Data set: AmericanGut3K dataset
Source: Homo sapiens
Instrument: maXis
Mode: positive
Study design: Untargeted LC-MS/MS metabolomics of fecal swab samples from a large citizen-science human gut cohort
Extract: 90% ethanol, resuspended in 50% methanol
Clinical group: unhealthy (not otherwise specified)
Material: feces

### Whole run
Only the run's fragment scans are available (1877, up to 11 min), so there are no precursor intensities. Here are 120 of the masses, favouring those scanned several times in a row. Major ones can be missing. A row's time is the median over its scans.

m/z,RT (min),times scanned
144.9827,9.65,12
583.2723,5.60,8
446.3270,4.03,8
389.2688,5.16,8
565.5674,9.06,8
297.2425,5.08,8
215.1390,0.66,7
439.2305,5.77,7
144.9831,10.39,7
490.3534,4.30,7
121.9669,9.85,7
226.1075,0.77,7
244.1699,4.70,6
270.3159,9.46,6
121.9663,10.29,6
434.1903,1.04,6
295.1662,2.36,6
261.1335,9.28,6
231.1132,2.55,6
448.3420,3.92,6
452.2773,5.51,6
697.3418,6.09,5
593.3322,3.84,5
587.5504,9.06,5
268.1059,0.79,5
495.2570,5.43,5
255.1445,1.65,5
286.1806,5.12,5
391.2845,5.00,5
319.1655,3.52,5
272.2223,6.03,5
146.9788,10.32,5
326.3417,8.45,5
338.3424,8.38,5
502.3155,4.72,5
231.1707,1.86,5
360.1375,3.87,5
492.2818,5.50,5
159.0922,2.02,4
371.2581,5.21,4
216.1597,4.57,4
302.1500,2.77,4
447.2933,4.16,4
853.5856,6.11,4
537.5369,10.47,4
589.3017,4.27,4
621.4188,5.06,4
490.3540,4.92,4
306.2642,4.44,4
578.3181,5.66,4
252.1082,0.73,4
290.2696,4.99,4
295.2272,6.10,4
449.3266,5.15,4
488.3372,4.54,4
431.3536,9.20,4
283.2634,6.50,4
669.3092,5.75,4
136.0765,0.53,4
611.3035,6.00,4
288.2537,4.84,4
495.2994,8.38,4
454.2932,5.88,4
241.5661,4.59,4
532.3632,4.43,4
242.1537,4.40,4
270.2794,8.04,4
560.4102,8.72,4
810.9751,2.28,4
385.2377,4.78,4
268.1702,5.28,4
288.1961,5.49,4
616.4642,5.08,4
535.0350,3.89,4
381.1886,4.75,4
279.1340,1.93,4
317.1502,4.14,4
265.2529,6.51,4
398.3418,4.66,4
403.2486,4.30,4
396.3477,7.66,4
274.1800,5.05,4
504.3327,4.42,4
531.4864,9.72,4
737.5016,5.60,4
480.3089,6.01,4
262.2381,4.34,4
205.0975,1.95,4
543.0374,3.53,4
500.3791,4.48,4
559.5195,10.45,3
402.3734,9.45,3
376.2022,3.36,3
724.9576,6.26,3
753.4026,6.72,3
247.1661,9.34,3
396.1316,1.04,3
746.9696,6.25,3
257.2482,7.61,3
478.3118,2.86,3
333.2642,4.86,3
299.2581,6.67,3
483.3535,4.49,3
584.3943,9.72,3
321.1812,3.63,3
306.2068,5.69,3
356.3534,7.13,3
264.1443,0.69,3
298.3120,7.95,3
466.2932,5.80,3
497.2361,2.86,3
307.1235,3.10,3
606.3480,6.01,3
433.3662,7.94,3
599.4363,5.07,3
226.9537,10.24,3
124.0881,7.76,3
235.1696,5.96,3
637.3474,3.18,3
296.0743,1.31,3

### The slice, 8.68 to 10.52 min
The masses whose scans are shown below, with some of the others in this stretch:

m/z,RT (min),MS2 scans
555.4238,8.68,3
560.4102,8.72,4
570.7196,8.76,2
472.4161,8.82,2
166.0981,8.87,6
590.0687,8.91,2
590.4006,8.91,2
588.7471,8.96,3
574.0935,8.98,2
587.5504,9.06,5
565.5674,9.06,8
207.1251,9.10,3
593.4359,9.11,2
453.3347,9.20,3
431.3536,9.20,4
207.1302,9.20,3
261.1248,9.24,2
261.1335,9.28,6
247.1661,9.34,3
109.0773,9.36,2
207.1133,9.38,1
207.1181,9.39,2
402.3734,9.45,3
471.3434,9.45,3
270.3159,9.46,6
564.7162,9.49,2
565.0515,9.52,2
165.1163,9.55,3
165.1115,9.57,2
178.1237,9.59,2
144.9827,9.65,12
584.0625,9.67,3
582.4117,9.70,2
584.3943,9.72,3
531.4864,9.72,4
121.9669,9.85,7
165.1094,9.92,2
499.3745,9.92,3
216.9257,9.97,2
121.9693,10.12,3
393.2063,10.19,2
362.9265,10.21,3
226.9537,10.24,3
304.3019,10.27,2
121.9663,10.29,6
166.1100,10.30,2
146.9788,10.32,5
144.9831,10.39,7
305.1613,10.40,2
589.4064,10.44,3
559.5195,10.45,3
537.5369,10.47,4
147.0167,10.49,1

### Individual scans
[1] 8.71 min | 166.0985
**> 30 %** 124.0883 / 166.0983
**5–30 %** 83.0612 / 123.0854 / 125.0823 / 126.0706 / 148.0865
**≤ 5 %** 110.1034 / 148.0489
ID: Precursor loses C2H2O to 124.0883. By mass alone: 83.0612 C4H7N2+. No formula scored well. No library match.

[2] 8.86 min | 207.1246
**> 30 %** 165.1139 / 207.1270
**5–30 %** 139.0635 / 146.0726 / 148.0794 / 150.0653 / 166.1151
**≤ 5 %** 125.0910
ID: Precursor loses C2H2O to 165.1139, C5H8 to 139.0635. No formula scored well. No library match.

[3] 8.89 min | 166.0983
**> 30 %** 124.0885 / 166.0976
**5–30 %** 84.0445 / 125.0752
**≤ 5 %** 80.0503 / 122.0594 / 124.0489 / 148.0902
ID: Ion C8H12N3O+, likely [M+H]+ of C8H11N3O; structure open.

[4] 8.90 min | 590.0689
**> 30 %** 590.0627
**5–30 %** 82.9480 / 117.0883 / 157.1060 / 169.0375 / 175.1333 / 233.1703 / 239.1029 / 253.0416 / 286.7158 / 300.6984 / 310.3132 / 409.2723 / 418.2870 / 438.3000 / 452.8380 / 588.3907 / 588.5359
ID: Likely inorganic or metal-containing ion. This scan alone may not settle the call. Confidence 0.54.

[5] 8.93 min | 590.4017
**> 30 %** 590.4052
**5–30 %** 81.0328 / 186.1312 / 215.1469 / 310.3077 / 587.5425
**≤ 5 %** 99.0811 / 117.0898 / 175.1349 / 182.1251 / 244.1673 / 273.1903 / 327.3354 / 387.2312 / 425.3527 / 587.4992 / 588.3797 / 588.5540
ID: Tentative composition C32H57NNaO7+. Another ion of the same compound would help confirm this.

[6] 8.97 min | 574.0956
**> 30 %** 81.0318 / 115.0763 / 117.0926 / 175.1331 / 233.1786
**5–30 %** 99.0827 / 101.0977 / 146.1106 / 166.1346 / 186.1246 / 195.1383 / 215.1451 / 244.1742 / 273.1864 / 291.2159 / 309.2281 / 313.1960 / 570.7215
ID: By mass alone: 166.1346 C9H16N3+, 115.0763 C6H11O2+. No formula scored well. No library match.

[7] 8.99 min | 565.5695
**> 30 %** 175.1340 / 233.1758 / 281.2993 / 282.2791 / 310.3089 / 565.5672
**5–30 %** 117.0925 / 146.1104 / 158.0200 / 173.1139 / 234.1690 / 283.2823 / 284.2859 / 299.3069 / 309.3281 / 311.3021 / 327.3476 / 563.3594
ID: Tentative composition C36H73N2O2+. This scan alone may not settle the call.

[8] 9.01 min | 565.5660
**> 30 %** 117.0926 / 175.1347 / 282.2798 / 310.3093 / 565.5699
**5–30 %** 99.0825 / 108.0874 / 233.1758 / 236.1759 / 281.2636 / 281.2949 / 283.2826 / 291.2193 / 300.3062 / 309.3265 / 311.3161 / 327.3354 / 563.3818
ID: Tentative composition C36H73N2O2+. This scan alone may not settle the call.

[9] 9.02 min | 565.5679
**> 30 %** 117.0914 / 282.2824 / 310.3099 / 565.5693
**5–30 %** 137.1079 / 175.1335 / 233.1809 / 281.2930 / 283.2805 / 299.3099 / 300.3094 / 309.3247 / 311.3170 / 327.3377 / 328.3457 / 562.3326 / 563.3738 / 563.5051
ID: Tentative composition C36H73N2O2+. This scan alone may not settle the call.

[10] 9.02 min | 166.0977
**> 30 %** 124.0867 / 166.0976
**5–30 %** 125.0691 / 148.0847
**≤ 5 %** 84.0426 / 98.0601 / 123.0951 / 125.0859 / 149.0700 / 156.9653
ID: Ion C8H12N3O+, likely [M+H]+ of C8H11N3O; structure open. Confidence 0.93. Class: Organonitrogen compounds. This scan alone may not settle the call.
Annotated peaks: m/z 98.0601 C5H8NO+ (loss of C3H4N2); m/z 124.0867 C6H10N3+ (loss of C2H2O); m/z 166.0976 C8H12N3O+ (precursor)

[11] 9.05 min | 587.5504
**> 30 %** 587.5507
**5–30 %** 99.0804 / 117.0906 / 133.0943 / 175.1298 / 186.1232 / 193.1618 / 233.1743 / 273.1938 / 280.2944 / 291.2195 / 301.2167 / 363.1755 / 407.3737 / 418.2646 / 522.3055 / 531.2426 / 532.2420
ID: Tentative composition C36H72N2NaO2+. Another ion of the same compound would help confirm this.

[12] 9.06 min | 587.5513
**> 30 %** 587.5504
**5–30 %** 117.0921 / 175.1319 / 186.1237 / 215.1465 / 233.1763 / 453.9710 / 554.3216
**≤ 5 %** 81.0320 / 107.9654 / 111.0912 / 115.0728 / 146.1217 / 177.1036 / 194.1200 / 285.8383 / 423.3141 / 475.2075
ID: Tentative composition C36H72N2NaO2+. Another ion of the same compound would help confirm this.

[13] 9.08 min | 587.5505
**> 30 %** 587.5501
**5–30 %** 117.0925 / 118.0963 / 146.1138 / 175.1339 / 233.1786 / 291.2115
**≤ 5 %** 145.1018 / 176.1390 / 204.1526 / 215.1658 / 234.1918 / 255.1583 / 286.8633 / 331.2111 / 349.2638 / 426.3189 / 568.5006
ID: Composition C36H72N2NaO2+; not identified further. Another ion of the same compound would help confirm this.

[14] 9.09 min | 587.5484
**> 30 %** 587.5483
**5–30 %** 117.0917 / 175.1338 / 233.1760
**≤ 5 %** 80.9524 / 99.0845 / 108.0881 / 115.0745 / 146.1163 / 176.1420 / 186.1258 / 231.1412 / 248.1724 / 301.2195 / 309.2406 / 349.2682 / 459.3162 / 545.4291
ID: Composition C36H72N2NaO2+; not identified further. Another ion of the same compound would help confirm this.

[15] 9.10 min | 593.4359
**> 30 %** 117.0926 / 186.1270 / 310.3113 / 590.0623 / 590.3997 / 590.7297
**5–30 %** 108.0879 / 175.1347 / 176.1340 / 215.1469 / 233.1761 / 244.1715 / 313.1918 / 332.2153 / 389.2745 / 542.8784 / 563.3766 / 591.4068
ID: No formula scored well. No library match.

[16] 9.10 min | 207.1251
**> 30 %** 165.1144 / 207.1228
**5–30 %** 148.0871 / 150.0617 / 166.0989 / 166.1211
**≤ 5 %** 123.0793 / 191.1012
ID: Precursor loses C2H2O to 165.1144. By mass alone: 165.1144 C8H13N4+, 148.0871 C8H10N3+. Ranked ion formulas (unconfirmed): C10H15N4O+ 0.18. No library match.

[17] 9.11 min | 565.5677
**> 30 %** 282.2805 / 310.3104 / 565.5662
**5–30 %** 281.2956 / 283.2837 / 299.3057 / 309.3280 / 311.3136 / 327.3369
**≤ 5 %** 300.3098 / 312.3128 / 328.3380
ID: [M+H]+ of C36H72N2O2; probably N-[2-(hexadecanoylamino)ethyl]octadecanamide, CCCCCCCCCCCCCCCCCC(=O)NCCNC(=O)CCCCCCCCCCCCCCC or a near isomer.

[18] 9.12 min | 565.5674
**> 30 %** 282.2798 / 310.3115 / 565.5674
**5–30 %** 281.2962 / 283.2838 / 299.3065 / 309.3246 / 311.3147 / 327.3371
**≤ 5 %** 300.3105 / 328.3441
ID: [M+H]+ of C36H72N2O2; probably N-[2-(hexadecanoylamino)ethyl]octadecanamide, CCCCCCCCCCCCCCCCCC(=O)NCCNC(=O)CCCCCCCCCCCCCCC or a near isomer. Confidence 0.73. Class: Fatty Acyls.
Annotated peaks: m/z 281.2962 C18H37N2+; m/z 282.2798 C18H36NO+; m/z 299.3065 C18H39N2O+; m/z 310.3115 C20H40NO+; m/z 327.3371 C20H43N2O+; m/z 565.5674 C36H73N2O2+ (precursor)

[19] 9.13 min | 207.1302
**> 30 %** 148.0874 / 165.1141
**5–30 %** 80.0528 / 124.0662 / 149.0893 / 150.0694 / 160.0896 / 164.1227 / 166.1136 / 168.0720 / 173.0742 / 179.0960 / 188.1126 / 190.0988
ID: No formula scored well. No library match.

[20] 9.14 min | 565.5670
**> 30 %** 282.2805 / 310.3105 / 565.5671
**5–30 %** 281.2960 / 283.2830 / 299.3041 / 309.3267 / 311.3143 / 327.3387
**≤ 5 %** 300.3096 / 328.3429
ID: [M+H]+ of C36H72N2O2; probably N-[2-(hexadecanoylamino)ethyl]octadecanamide, CCCCCCCCCCCCCCCCCC(=O)NCCNC(=O)CCCCCCCCCCCCCCC or a near isomer. Confidence 0.73.
Annotated peaks: m/z 281.2960 C18H37N2+; m/z 282.2805 C18H36NO+; m/z 309.3267 C20H41N2+; m/z 310.3105 C20H40NO+; m/z 327.3387 C20H43N2O+; m/z 565.5671 C36H73N2O2+ (precursor)

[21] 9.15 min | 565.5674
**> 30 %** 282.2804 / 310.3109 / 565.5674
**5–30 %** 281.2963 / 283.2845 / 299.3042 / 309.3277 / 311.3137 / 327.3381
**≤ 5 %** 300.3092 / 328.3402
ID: [M+H]+ of C36H72N2O2; probably N-[2-(hexadecanoylamino)ethyl]octadecanamide, CCCCCCCCCCCCCCCCCC(=O)NCCNC(=O)CCCCCCCCCCCCCCC or a near isomer. Confidence 0.73.
Annotated peaks: m/z 281.2963 C18H37N2+; m/z 282.2804 C18H36NO+; m/z 309.3277 C20H41N2+; m/z 310.3109 C20H40NO+; m/z 327.3381 C20H43N2O+; m/z 565.5674 C36H73N2O2+ (precursor)

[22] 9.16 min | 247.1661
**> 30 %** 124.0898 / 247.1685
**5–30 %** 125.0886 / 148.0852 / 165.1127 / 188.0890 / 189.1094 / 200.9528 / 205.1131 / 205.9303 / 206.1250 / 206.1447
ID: Tentative composition C12H19N6+. This scan alone may not settle the call. Some main peaks are unassigned, so the spectrum may be mixed.

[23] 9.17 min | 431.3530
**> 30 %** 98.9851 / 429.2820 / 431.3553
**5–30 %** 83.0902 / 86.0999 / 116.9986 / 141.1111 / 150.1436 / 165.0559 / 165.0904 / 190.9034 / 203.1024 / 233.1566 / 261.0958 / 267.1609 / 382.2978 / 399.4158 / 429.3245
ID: Tentative composition C28H47O3+. This scan alone may not settle the call. Some main peaks are unassigned, so the spectrum may be mixed.

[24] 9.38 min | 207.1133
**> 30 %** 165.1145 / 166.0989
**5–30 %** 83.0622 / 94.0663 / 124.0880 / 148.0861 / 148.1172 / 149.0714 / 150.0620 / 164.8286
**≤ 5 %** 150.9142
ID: Composition C11H15N2O2+; not identified further. Another ion of the same compound would help confirm this.

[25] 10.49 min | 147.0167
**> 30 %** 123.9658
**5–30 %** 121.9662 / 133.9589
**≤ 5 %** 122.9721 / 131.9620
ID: Likely inorganic or metal-containing ion. Confidence 0.80.

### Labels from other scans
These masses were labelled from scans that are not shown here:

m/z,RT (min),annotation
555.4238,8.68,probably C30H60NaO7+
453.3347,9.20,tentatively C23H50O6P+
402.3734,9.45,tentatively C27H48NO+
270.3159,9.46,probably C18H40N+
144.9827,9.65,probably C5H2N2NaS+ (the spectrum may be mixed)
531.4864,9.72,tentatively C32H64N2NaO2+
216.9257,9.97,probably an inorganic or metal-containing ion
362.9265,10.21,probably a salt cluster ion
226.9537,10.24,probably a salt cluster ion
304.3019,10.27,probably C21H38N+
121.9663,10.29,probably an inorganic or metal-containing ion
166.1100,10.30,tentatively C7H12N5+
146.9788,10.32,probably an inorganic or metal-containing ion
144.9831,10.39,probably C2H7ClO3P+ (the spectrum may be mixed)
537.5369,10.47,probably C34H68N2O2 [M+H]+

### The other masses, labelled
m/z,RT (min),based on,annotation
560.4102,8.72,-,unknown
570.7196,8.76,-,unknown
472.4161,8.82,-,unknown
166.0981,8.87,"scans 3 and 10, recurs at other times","probably C8H11N3O [M+H]+ (perhaps background, or a peak's tail)"
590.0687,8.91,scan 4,probably an inorganic or metal-containing ion
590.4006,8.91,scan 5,tentatively C32H57NNaO7+
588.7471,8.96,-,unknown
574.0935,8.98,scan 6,unknown
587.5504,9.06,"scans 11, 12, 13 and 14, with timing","probably [M+Na]+ of the molecule that gives 565.5674 (likely N-[2-(hexadecanoylamino)ethyl]octadecanamide or an isomer), usually a lab contaminant"
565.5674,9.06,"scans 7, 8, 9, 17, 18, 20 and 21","likely N-[2-(hexadecanoylamino)ethyl]octadecanamide or an isomer, C36H72N2O2 [M+H]+, usually a lab contaminant"
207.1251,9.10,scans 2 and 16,unknown
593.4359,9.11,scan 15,unknown
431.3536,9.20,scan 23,tentatively C28H47O3+ (the spectrum may be mixed)
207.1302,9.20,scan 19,unknown
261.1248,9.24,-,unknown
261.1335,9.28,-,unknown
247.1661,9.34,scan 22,tentatively C12H19N6+ (the spectrum may be mixed)
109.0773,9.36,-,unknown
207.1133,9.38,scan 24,probably C11H15N2O2+
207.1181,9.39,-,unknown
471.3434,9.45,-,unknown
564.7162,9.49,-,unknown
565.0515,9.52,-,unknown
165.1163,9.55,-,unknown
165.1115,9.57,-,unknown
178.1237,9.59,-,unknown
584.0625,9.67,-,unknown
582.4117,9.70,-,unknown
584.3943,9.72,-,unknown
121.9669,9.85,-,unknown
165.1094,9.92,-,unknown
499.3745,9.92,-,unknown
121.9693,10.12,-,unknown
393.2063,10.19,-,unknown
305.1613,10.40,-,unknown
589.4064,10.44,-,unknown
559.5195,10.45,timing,probably [M+Na]+ of the molecule that gives 537.5369 (C34H68N2O2)
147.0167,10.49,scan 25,probably an inorganic or metal-containing ion

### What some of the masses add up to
- At 9.06 min, 2 masses probably come from one molecule, likely N-[2-(hexadecanoylamino)ethyl]octadecanamide or an isomer (C36H72N2O2), usually a lab contaminant: 565.5674 [M+H]+ and 587.5504 [M+Na]+.
- At 10.47 min, 2 masses probably come from one molecule, C34H68N2O2: 537.5369 [M+H]+ and 559.5195 [M+Na]+.